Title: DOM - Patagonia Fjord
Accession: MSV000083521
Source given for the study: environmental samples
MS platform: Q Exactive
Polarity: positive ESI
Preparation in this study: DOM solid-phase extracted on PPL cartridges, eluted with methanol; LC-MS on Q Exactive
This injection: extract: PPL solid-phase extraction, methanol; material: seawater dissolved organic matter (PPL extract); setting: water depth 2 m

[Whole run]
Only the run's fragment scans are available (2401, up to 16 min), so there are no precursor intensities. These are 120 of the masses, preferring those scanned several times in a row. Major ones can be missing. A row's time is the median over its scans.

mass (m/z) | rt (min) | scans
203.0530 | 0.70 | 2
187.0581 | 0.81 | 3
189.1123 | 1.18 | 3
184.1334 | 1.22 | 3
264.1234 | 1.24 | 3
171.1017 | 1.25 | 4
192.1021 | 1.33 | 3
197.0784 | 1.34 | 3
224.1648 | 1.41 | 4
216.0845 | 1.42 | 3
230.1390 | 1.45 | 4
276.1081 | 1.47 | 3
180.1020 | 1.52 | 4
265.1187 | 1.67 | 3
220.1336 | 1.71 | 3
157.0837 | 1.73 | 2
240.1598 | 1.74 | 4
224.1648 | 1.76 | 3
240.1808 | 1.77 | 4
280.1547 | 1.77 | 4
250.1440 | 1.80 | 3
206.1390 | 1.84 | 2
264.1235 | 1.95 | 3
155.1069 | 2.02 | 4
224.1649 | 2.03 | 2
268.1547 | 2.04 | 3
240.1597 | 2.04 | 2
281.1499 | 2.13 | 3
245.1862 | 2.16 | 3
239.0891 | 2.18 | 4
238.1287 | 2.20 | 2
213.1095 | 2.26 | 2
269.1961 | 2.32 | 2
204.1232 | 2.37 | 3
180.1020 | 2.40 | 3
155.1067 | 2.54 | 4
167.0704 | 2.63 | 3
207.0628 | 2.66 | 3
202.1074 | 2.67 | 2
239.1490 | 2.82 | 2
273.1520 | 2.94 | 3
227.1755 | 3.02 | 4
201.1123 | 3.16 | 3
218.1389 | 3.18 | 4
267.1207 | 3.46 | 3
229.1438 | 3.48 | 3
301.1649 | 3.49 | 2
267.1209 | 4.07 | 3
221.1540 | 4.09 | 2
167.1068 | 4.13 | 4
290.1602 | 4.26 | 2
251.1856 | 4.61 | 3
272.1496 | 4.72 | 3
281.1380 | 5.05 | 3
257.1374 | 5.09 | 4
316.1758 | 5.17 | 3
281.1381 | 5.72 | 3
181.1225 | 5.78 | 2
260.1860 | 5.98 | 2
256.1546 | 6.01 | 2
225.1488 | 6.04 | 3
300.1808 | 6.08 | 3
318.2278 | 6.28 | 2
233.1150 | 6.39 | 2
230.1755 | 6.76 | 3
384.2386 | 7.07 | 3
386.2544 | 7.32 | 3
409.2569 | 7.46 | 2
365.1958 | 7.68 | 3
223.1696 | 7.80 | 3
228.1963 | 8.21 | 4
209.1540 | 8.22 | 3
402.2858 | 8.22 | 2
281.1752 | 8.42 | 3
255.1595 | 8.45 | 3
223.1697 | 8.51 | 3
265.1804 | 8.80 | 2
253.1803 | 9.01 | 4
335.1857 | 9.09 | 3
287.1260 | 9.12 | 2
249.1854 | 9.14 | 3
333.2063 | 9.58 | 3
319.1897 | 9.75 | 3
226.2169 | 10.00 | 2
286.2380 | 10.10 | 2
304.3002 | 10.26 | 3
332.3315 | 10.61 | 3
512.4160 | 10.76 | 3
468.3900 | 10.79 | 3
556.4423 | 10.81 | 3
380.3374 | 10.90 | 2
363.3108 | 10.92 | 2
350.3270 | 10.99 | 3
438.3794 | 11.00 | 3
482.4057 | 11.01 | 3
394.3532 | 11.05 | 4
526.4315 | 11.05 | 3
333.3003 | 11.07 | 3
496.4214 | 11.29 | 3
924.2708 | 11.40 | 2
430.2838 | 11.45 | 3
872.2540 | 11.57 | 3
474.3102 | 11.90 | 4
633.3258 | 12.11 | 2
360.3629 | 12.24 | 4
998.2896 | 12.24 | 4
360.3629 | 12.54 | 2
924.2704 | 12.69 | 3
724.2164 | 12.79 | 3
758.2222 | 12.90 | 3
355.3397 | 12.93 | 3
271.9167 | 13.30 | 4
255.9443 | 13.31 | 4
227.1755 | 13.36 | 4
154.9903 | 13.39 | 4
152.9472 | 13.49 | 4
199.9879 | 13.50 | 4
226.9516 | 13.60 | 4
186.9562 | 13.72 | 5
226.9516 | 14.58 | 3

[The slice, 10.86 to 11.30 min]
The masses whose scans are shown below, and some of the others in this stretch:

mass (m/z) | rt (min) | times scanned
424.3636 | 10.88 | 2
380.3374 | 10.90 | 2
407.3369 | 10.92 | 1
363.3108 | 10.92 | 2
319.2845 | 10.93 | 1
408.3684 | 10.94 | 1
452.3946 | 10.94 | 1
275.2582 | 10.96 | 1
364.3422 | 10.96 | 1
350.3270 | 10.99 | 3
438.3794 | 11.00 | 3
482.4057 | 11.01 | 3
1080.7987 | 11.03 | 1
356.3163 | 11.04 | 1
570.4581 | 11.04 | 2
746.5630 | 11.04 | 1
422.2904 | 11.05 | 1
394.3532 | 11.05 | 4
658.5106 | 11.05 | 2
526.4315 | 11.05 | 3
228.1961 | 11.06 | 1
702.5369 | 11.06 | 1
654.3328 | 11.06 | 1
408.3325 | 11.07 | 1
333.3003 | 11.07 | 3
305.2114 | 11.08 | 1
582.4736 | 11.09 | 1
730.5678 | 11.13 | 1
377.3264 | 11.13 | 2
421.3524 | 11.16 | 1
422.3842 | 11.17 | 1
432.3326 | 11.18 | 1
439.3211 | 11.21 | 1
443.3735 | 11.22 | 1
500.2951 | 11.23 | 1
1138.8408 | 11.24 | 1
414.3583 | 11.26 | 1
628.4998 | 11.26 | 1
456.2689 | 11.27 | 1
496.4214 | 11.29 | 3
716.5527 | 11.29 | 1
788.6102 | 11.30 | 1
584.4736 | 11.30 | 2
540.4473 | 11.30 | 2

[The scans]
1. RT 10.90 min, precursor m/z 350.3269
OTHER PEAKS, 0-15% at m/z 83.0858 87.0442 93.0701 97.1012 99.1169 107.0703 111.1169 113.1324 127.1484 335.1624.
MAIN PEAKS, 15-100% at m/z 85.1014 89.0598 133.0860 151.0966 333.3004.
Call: Mass differences fit NH3 to 333.3004. Tentatively 2-[2-(2-tridecoxyethoxy)ethoxy]ethanol, CCCCCCCCCCCCCOCCOCCOCCO or a related isomer (C19H40O4, [M+NH4]+). Class: Organooxygen compounds.

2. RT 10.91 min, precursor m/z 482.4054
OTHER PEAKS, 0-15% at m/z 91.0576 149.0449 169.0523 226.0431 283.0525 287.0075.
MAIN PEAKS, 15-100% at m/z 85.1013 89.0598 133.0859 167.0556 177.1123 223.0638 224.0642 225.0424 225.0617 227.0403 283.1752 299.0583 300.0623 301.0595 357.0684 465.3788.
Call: Mass differences fit NH3 to 465.3788. Ion C25H56NO7+, likely [M+NH4]+ of C25H52O7; structure open.

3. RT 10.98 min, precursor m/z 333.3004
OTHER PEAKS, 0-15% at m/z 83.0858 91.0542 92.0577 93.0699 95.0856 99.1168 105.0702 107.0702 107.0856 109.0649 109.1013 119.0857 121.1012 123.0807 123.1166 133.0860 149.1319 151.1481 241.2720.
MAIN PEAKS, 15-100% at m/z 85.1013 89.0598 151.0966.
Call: Elutes with scan 1, and together they fit one molecule, C19H40O4, as [M+NH4]+ there and [M+H]+ here. Assigned product ions: 151.0966 C6H15O4+, 109.1013 C8H13+, 107.0702 C4H11O3+, 95.0856 C7H11+, 91.0542 C7H7+, 85.1013 C6H13+. Tentatively 2-[2-(2-tridecoxyethoxy)ethoxy]ethanol, CCCCCCCCCCCCCOCCOCCOCCO or a related isomer (C19H40O4, [M+H]+). Class: Organooxygen compounds.

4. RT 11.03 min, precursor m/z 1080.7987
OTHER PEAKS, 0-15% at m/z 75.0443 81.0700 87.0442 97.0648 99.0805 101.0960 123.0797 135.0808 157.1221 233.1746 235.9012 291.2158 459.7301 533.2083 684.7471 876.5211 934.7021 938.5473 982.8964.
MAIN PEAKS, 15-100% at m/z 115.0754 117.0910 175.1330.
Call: Tentatively CC(O)COC(C)COC(C)COC(C)COC(C)COC(C)COC(C)COC(C)COC(C)COC(C)COC(C)COC(C)COC(C)COC(C)COC(C)COC(C)COC(C)COC(C)CO (C54H110O19, [M+NH4]+). Class: Organooxygen compounds.
Candidates for C54H110O19 [M+NH4]+, with the chance of each: CC(O)COC(C)COC(C)COC(C)COC(C)COC(C)COC(C)COC(C)COC(C)COC(C)COC(C)COC(C)COC(C)COC(C)COC(C)COC(C)COC(C)COC(C)CO: 63%; none of these: 37%

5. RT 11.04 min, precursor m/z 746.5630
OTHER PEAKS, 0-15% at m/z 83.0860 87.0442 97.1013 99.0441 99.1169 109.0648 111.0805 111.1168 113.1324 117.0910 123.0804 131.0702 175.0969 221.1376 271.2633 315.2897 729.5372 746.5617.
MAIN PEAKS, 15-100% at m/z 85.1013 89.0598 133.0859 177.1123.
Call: Tentatively CCCCCCCCCCCCCOCCOCCOCCOCCOCCOCCOCCOCCOCCOCCOCCOCCO or a related isomer (C37H76O13, [M+NH4]+).
Candidates for C37H76O13 [M+NH4]+, with the chance of each: CCCCCCCCCCCCCOCCOCCOCCOCCOCCOCCOCCOCCOCCOCCOCCOCCO: 37%; CC(C)CCCCCCCCCCOCCOCCOCCOCCOCCOCCOCCOCCOCCOCCOCCOCCO: 4%; none of these: 59%

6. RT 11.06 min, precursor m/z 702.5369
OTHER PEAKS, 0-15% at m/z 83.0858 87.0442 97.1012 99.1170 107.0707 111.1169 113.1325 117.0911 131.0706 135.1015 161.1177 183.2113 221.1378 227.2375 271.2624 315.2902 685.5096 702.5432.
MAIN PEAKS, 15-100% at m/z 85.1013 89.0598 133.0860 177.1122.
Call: Ion C35H76NO12+, likely [M+NH4]+ of C35H72O12; structure open. Class: Organooxygen compounds.
Candidates for C35H72O12 [M+NH4]+, with the chance of each: CCCCCCCCCCCCCOCCOCCOCCOCCOCCOCCOCCOCCOCCOCCOCCO: 47%; CC(C)CCCCCCCCCCOCCOCCOCCOCCOCCOCCOCCOCCOCCOCCOCCO: 4%; none of these: 49%

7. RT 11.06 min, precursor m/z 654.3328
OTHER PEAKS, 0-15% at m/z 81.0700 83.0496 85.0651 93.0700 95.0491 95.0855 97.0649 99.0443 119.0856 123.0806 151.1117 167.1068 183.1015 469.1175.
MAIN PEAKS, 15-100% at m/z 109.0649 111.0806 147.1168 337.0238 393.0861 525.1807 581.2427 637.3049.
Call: Mass differences fit NH3 to 637.3049. Tentatively CC(C)(C)c1ccc(OP2(=O)OCC3(CO2)COP(=O)(Oc2ccc(C(C)(C)C)cc2C(C)(C)C)OC3)c(C(C)(C)C)c1 (C33H50O8P2, [M+NH4]+). This scan alone may not settle the call.
Candidates for C33H50O8P2 [M+NH4]+, with the chance of each: CC(C)(C)c1ccc(OP2(=O)OCC3(CO2)COP(=O)(Oc2ccc(C(C)(C)C)cc2C(C)(C)C)OC3)c(C(C)(C)C)c1: 60%; none of these: 40%

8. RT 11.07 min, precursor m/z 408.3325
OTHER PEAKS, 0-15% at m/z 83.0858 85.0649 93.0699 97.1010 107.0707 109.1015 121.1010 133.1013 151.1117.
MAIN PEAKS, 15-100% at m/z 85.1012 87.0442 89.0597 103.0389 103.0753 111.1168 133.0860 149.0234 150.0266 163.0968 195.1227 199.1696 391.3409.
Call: Peaks explained: 195.1227 C8H19O5+, 103.0753 C5H11O2+. Ion C21H46NO6+, likely [M+NH4]+ of C21H42O6; structure open.

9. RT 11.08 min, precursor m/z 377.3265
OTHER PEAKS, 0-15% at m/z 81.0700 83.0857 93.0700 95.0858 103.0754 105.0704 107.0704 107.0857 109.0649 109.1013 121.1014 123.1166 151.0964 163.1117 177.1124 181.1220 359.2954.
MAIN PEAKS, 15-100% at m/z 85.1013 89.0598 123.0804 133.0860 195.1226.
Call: Tentatively 2-[2-[2-(2-tridecoxyethoxy)ethoxy]ethoxy]ethanol, CCCCCCCCCCCCCOCCOCCOCCOCCO or a related isomer (C21H44O5, [M+H]+). Class: Organooxygen compounds.

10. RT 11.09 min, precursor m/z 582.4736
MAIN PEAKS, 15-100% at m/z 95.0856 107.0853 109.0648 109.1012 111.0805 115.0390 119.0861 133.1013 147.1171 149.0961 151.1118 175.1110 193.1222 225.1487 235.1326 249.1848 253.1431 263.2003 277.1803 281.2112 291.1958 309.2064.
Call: Ion formula probably C34H64NO6+.

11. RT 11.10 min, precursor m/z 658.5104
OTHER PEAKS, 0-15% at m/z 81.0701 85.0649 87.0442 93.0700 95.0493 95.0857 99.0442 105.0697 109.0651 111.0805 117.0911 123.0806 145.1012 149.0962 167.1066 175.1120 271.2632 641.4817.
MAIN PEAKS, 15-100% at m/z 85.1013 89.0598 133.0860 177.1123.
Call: Ion formula probably C33H72NO11+.
Candidates for C33H68O11 [M+NH4]+, with the chance of each: C13-Alcohol-10-ethoxylate, CCCCCCCCCCCCCOCCOCCOCCOCCOCCOCCOCCOCCOCCOCCO: 25%; CC(C)CCCCCCCCCCOCCOCCOCCOCCOCCOCCOCCOCCOCCOCCO: 3%; none of these: 72%

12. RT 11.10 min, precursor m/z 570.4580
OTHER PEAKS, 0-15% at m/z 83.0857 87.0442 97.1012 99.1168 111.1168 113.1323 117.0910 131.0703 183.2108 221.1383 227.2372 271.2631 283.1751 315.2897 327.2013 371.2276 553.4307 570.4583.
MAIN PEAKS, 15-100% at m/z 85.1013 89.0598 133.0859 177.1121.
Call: Assigned ions: 553.4307 C29H61O9+, 177.1121 C8H17O4+, 89.0598 C4H9O2+, 85.1013 C6H13+. Ion C29H64NO9+, likely [M+NH4]+ of C29H60O9; structure open. Class: Organooxygen compounds.
Candidates for C29H60O9 [M+NH4]+, with the chance of each: CCCCCCCCCCCCCOCCOCCOCCOCCOCCOCCOCCOCCO: 24%; CCCCCCCCCCCCOCCOCCOCCOCCOCCOCCOCCOCCOC: 4%; CC(C)CCCCCCCCCCOCCOCCOCCOCCOCCOCCOCCOCCO: 3%; none of these: 69%

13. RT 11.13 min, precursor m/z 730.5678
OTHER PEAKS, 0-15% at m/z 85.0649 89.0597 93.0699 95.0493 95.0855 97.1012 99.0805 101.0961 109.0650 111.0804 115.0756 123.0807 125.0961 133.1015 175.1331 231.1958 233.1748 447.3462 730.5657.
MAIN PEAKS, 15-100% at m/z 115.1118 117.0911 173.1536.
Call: Fragment formulas: 173.1536 C10H21O2+, 117.0911 C6H13O2+, 115.1118 C7H15O+. Ion C37H80NO12+, likely [M+NH4]+ of C37H76O12; structure open. Class: Organooxygen compounds.
Candidates for C37H76O12 [M+NH4]+, with the chance of each: CCCCOCC(C)OCC(C)OCC(C)OCC(C)OCC(C)OCC(C)OCC(C)OCC(C)OCC(C)OCC(C)OCC(C)O: 38%; CCCCOC(C)COC(C)COC(C)COC(C)COC(C)COC(C)COC(C)COC(C)COC(C)COC(C)COC(C)CO: 13%; CCCCOCCCOCCCOCCCOCCCOCCCOCCCOCCCOCCCOCCCOCCCOCCCO: 3%; none of these: 46%

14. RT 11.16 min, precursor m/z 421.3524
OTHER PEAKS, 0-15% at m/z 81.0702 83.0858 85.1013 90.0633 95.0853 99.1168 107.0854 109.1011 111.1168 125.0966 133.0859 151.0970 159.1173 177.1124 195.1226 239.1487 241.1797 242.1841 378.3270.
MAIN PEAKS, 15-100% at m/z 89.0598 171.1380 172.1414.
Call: Ion C23H49O6+, likely [M+H]+ of C23H48O6; structure open.
Candidates for C23H48O6 [M+H]+, with the chance of each: 2-[2-[2-[2-(2-tridecoxyethoxy)ethoxy]ethoxy]ethoxy]ethanol, CCCCCCCCCCCCCOCCOCCOCCOCCOCCO: 26%; none of these: 74%

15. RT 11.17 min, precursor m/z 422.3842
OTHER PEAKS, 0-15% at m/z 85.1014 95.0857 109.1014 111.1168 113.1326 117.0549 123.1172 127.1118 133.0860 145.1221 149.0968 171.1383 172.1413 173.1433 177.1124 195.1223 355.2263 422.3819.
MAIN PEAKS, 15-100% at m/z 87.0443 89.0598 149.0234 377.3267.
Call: Mass differences fit C2H7N to 377.3267. Peaks explained: 377.3267 C21H45O5+, 127.1118 C8H15O+, 87.0443 C4H7O2+. Ion formula probably C23H52NO5+.

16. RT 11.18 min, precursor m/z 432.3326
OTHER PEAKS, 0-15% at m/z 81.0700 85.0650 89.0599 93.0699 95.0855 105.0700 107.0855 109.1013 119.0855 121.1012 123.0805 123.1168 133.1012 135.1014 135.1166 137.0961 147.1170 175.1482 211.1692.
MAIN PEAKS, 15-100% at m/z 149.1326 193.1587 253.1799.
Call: Ion formula probably C23H46NO6+. This spectrum alone may not be enough to confirm it.

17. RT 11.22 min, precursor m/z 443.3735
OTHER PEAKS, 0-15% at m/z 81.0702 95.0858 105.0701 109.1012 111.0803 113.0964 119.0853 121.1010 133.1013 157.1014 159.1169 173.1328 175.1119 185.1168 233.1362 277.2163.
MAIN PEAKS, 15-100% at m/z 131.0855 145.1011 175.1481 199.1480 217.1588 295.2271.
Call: Low-mass fragments fit 173.1328 C13H17+, 159.1169 C12H15+, 157.1014 C12H13+, 145.1011 C11H13+, 131.0855 C10H11+. Candidate ion formulas, none certain: C26H51O5+, score 0.80. The first would be C26H50O5 as [M+H]+.

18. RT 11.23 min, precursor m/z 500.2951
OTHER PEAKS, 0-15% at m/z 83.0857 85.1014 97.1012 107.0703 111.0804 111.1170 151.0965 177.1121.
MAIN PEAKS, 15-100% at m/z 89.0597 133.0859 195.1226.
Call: Low-mass fragments fit 151.0965 C6H15O4+, 107.0703 C4H11O3+, 89.0597 C4H9O2+. Possible markers: 89.0597 (polyethylene glycol unit).

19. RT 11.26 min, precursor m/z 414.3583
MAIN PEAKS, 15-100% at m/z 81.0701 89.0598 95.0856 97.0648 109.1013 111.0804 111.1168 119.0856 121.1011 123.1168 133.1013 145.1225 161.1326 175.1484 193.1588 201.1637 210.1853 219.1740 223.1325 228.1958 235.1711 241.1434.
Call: Assigned ions: 228.1958 C13H26NO2+, 210.1853 C13H24NO+. Ion formula probably C24H48NO4+.

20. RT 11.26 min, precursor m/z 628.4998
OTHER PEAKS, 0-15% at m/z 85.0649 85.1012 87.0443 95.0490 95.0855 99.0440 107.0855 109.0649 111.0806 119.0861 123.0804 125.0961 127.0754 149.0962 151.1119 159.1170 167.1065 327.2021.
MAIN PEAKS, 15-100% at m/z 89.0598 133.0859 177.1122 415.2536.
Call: Tentatively CCCCCCCCCCCCCCOCCOCCOCCOCCOCCOCCOCCOCCOCCO or a related isomer (C32H66O10, [M+NH4]+). Class: Organooxygen compounds.

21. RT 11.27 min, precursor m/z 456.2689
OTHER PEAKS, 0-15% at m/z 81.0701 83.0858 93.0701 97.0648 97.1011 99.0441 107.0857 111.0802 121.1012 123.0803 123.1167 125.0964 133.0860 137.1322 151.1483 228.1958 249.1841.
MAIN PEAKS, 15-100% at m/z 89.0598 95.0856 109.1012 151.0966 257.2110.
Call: Low-mass fragments fit 151.0966 C6H15O4+, 109.1012 C8H13+, 95.0856 C7H11+, 89.0598 C4H9O2+, 81.0701 C6H9+. Possible markers: 89.0598 (polyethylene glycol unit).

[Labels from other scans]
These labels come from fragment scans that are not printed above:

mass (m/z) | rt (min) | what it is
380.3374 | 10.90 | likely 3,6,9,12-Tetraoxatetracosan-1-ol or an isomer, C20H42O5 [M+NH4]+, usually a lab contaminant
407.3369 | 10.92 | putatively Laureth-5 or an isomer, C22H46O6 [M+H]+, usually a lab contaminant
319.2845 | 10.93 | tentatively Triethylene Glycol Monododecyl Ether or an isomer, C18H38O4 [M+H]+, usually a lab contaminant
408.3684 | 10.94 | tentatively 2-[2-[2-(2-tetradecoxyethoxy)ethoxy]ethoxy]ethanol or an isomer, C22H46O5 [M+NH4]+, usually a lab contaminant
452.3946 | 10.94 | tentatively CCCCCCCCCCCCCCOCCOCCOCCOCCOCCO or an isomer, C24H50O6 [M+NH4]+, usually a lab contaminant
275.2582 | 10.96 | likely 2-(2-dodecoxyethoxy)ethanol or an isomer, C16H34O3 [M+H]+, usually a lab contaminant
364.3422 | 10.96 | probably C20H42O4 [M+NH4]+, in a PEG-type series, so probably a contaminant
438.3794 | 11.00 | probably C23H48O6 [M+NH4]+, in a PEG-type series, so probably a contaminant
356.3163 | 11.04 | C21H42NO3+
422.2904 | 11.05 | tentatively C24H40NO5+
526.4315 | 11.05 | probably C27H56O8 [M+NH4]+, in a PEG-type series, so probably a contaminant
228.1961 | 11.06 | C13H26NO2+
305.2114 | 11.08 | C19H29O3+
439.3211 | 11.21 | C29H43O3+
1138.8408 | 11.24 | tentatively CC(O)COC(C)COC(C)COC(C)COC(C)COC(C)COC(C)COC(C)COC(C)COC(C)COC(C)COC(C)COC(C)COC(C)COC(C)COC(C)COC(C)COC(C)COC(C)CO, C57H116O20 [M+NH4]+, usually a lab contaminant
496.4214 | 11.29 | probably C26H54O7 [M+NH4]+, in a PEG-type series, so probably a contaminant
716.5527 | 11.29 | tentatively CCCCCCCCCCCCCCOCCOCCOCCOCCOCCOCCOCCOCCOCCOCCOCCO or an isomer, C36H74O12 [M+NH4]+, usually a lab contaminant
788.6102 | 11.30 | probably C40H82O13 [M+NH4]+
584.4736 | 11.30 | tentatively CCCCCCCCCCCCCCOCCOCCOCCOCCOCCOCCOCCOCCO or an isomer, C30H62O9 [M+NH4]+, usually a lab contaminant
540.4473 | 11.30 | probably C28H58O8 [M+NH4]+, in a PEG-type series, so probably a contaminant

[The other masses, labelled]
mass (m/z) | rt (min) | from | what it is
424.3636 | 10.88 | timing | probably [M+NH4]+ of the molecule that gives 407.3369 (putatively Laureth-5 or an isomer), usually a lab contaminant
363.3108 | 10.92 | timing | probably [M+H]+ of the molecule that gives 380.3374 (likely 3,6,9,12-Tetraoxatetracosan-1-ol or an isomer), usually a lab contaminant
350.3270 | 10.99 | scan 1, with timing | probably [M+NH4]+ of the molecule that gives 333.3003 (tentatively 2-[2-(2-tridecoxyethoxy)ethoxy]ethanol or an isomer), usually a lab contaminant
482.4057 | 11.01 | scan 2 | probably C25H52O7 [M+NH4]+, in a PEG-type series, so probably a contaminant
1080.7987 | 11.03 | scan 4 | tentatively CC(O)COC(C)COC(C)COC(C)COC(C)COC(C)COC(C)COC(C)COC(C)COC(C)COC(C)COC(C)COC(C)COC(C)COC(C)COC(C)COC(C)COC(C)CO, C54H110O19 [M+NH4]+, usually a lab contaminant
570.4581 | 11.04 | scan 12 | probably C29H60O9 [M+NH4]+, in a PEG-type series, so probably a contaminant
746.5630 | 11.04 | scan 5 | tentatively CCCCCCCCCCCCCOCCOCCOCCOCCOCCOCCOCCOCCOCCOCCOCCOCCO or an isomer, C37H76O13 [M+NH4]+, usually a lab contaminant
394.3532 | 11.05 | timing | probably [M+NH4]+ of the molecule that gives 377.3264 (C21H44O5), usually a lab contaminant
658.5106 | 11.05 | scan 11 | tentatively C33H72NO11+
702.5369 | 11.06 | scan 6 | probably C35H72O12 [M+NH4]+
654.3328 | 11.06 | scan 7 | tentatively CC(C)(C)c1ccc(OP2(=O)OCC3(CO2)COP(=O)(Oc2ccc(C(C)(C)C)cc2C(C)(C)C)OC3)c(C(C)(C)C)c1, C33H50O8P2 [M+NH4]+, usually a lab contaminant
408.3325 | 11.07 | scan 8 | probably C21H42O6 [M+NH4]+
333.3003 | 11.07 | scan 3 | tentatively 2-[2-(2-tridecoxyethoxy)ethoxy]ethanol or an isomer, C19H40O4 [M+H]+, usually a lab contaminant
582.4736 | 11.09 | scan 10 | tentatively C34H64NO6+
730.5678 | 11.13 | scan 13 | probably C37H76O12 [M+NH4]+, in a PEG-type series, so probably a contaminant
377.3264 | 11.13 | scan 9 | tentatively 2-[2-[2-(2-tridecoxyethoxy)ethoxy]ethoxy]ethanol or an isomer, C21H44O5 [M+H]+, usually a lab contaminant
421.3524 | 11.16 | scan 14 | probably C23H48O6 [M+H]+
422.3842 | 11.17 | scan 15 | tentatively C23H52NO5+, in a PEG-type series, so probably a contaminant
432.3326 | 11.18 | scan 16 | tentatively C23H46NO6+
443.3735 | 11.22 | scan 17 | unknown
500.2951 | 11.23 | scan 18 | unknown
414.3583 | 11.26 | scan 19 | tentatively C24H48NO4+
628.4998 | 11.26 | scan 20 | tentatively CCCCCCCCCCCCCCOCCOCCOCCOCCOCCOCCOCCOCCOCCO or an isomer, C32H66O10 [M+NH4]+, usually a lab contaminant
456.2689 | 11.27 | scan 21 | unknown

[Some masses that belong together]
- At 10.90 min, 2 masses probably come from one molecule, likely 3,6,9,12-Tetraoxatetracosan-1-ol or an isomer (C20H42O5), usually a lab contaminant: 380.3374 [M+NH4]+ and 363.3108 [M+H]+.
- At 10.92 min, 2 masses probably come from one molecule, putatively Laureth-5 or an isomer (C22H46O6), usually a lab contaminant: 407.3369 [M+H]+ and 424.3636 [M+NH4]+.
- At 11.07 min, 2 masses probably come from one molecule, tentatively 2-[2-(2-tridecoxyethoxy)ethoxy]ethanol or an isomer (C19H40O4), usually a lab contaminant: 333.3003 [M+H]+ and 350.3270 [M+NH4]+.
- At 11.13 min, 2 masses probably come from one molecule, tentatively 2-[2-[2-(2-tridecoxyethoxy)ethoxy]ethoxy]ethanol or an isomer (C21H44O5), usually a lab contaminant: 377.3264 [M+H]+ and 394.3532 [M+NH4]+.